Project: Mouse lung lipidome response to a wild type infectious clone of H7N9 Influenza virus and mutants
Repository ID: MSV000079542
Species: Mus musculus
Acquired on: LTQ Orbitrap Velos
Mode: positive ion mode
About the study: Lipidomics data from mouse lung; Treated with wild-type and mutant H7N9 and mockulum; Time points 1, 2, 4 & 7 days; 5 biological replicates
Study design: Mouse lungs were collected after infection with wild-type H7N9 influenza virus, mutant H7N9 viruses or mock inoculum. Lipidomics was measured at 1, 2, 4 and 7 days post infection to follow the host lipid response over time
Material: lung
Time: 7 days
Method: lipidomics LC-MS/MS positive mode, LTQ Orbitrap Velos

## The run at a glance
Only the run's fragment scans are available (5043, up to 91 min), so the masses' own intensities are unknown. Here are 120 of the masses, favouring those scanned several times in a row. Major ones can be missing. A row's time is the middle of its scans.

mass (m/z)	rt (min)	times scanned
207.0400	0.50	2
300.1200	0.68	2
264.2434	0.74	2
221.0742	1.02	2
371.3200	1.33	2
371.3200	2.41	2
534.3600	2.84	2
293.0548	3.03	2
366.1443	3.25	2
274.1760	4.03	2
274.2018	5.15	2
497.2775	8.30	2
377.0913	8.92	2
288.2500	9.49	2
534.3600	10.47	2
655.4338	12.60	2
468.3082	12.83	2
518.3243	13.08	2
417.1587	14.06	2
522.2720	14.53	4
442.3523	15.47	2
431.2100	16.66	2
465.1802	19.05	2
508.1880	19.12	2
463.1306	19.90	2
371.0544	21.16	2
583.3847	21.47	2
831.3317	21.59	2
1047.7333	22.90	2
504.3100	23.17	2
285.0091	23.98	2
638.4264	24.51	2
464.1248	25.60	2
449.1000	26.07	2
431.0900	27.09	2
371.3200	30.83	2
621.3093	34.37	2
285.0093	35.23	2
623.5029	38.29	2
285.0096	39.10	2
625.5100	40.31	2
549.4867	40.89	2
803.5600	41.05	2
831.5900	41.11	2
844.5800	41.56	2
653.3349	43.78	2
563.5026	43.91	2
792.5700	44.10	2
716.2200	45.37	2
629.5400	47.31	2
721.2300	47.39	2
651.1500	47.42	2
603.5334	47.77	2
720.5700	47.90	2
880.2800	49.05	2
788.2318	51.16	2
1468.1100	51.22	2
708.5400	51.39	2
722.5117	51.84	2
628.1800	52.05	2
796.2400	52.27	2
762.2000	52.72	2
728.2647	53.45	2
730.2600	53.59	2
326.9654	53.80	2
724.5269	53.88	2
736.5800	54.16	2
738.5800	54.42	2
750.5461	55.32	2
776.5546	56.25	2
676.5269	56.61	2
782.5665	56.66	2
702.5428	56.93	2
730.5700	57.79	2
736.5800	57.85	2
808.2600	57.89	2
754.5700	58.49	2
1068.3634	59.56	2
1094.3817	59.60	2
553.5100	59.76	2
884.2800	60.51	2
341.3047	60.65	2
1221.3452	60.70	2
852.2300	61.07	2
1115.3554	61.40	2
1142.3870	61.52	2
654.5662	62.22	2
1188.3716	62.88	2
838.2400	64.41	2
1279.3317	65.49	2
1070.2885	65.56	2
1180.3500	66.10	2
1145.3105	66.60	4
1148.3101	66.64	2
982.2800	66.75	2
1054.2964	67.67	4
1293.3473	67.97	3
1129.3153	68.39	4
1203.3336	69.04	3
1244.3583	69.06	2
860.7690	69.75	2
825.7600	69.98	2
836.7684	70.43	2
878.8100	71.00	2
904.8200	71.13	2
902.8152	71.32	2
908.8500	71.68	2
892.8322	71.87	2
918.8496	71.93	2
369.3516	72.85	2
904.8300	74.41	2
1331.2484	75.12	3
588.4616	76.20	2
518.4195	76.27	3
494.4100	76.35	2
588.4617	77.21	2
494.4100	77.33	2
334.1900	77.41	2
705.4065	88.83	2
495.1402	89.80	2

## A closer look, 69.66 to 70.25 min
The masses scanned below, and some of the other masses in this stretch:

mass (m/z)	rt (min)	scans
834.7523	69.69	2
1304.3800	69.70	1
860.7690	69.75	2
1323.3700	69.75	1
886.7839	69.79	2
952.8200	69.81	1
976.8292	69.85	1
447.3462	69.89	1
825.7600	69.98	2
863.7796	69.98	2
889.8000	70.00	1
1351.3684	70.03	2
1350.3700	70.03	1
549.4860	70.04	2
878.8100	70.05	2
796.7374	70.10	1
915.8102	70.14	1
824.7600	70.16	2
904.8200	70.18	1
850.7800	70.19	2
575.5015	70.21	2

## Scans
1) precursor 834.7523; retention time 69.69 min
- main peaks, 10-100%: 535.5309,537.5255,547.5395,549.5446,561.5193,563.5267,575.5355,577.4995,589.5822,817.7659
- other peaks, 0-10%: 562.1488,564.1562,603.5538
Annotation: The ion is C52H100NO6+. A better scan would help confirm this.

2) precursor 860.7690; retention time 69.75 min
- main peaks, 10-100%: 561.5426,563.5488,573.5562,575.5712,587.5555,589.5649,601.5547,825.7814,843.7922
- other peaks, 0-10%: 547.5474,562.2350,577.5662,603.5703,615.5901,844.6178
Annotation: Peaks explained: 603.5703 C40H75O3+, 601.5547 C40H73O3+, 547.5474 C37H71O2+. Best ion formula, uncertain: C54H102NO6+.

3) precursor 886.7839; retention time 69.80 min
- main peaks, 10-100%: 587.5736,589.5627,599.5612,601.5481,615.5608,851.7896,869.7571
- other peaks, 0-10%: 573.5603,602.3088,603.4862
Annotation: Precursor loses NH3 to 869.7571. Best ion formula, uncertain: C56H104NO6+.

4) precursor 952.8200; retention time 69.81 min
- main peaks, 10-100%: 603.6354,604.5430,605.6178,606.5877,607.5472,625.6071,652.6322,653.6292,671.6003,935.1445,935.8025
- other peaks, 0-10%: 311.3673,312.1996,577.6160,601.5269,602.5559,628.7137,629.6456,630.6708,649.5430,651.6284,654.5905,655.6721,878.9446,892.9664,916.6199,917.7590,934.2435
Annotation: Best ion formula, uncertain: C61H108NO6+. The selected precursor is its M+2 isotope peak.

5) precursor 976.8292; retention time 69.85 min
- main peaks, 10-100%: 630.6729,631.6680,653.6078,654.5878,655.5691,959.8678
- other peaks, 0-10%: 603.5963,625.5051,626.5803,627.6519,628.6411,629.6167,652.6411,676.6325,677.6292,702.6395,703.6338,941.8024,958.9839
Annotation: Assigned ions: 653.6078 C41H81O5+, 652.6411 C45H82NO+, 628.6411 C43H82NO+. Best ion formula, uncertain: C63H110NO6+. Much of the strong signal is not assigned to this ion.

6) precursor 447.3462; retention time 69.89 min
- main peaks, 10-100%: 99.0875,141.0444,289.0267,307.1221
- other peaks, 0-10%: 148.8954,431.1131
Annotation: Best ion formula, uncertain: C28H47O4+. A better scan would help confirm this. Much of the strong signal is not assigned to this ion.

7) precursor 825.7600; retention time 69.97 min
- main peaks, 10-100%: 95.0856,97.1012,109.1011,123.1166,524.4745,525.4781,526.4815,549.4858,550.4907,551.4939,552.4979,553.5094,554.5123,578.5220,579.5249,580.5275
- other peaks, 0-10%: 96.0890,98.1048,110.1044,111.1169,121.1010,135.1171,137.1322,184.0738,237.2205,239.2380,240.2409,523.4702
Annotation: Small ions: 123.1166 C9H15+, 121.1010 C9H13+, 109.1011 C8H13+, 97.1012 C7H13+, 95.0856 C7H11+. Formula: undetermined. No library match.

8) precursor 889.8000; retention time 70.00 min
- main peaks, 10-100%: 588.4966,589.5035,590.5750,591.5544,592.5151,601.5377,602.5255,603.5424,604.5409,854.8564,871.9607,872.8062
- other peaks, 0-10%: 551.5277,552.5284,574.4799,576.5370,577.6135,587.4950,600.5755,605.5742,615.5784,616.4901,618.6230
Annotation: Best ion formula, uncertain: C56H106NO6+. The selected precursor is its M+1 isotope peak.

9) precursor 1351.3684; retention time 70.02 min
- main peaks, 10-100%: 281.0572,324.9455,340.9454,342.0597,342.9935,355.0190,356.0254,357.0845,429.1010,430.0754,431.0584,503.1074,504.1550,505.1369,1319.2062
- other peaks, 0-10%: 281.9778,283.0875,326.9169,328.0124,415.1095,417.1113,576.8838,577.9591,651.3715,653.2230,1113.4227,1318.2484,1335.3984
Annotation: Likely siloxane background ion. A better scan would help confirm this.

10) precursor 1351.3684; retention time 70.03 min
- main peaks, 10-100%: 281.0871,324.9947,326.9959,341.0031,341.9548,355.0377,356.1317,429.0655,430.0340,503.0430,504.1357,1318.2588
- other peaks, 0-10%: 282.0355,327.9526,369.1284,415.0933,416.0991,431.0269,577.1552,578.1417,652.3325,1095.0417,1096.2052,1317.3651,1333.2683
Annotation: Likely siloxane background ion. A better scan would help confirm this.

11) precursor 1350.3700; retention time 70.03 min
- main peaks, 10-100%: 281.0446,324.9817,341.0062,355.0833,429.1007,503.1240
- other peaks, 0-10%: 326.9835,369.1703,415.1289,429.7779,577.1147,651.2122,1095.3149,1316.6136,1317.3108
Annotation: Likely siloxane background ion. A better scan would help confirm this.

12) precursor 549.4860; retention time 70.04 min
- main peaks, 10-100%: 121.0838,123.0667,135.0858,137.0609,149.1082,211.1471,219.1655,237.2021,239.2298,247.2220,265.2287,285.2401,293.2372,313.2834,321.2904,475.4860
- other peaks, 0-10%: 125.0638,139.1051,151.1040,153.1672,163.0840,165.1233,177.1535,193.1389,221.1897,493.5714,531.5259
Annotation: Precursor loses C2H2O3 to 475.4860. The ion is C35H65O4+. A better scan would help confirm this.

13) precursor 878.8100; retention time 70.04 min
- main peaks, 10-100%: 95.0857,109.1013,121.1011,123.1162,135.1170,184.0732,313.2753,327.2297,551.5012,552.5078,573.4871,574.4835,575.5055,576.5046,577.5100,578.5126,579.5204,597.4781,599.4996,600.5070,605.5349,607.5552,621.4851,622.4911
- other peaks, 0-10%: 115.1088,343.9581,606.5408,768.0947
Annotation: Small ions: 135.1170 C10H15+, 123.1162 C9H15+, 121.1011 C9H13+, 109.1013 C8H13+, 95.0857 C7H11+. Formula: undetermined. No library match.

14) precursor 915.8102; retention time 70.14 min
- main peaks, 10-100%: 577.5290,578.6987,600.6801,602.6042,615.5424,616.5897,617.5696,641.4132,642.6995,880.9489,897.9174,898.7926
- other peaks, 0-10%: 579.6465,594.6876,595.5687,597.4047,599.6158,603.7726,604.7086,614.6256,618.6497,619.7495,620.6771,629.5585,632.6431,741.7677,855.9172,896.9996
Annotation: Best ion formula, uncertain: C57H107N2O6+. Another ion of the same compound would help confirm this.

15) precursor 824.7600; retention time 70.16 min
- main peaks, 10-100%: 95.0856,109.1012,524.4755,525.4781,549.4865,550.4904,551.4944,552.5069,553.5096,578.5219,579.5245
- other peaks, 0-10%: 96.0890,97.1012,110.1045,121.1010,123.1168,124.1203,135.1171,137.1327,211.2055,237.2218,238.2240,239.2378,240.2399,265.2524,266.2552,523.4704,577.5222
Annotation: Best ion formula, uncertain: C51H100NO6+. The selected precursor is its M+2 isotope peak.

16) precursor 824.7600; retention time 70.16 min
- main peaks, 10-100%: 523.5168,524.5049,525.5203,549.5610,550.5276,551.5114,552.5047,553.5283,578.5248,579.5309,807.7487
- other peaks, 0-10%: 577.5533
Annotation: Best ion formula, uncertain: C51H100NO6+. The selected precursor is its M+2 isotope peak.

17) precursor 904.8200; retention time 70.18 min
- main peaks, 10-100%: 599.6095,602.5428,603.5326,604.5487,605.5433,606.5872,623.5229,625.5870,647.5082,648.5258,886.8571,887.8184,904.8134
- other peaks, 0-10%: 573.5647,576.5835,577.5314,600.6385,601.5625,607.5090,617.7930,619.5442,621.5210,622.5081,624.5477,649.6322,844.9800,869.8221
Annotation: Best ion formula, uncertain: C57H108NO6+. The selected precursor is its M+2 isotope peak.

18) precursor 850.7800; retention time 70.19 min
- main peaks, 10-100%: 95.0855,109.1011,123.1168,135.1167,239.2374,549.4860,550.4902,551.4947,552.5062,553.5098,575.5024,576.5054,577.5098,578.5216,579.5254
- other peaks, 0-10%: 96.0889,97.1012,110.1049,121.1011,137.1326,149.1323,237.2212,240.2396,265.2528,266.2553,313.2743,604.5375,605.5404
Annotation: Best ion formula, uncertain: C53H102NO6+. The selected precursor is its M+2 isotope peak.

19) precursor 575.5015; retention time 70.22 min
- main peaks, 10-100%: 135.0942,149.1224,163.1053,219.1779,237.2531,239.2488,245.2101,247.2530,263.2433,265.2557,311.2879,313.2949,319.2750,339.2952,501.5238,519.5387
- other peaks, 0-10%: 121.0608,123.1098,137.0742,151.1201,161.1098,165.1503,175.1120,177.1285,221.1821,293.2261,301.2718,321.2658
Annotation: The ion is C37H67O4+. A better scan would help confirm this. Much of the strong signal is not assigned to this ion.

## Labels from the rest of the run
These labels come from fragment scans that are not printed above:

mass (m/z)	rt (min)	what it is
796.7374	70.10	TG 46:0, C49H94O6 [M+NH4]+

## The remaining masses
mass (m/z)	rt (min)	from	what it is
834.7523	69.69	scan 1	probably C52H100NO6+
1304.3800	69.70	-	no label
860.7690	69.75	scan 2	tentatively C54H102NO6+
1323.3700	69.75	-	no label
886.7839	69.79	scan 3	tentatively C56H104NO6+
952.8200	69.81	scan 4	perhaps an isotope peak of C61H108NO6+
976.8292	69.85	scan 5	tentatively C63H110NO6+ (the spectrum may be mixed)
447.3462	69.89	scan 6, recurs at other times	tentatively C28H47O4+ (the spectrum may be mixed) (perhaps background, or a peak's tail)
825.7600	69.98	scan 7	no label
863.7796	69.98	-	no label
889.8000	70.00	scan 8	perhaps an isotope peak of C56H106NO6+
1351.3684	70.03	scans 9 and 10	probably a siloxane background ion
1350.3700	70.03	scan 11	probably a siloxane background ion
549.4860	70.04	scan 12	probably C35H65O4+
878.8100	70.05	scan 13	no label
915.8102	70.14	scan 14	tentatively C57H107N2O6+
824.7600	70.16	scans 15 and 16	perhaps an isotope peak of C51H100NO6+
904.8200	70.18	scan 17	perhaps an isotope peak of C57H108NO6+
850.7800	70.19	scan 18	perhaps an isotope peak of C53H102NO6+
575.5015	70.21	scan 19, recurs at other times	probably C37H67O4+ (the spectrum may be mixed) (perhaps background, or a peak's tail)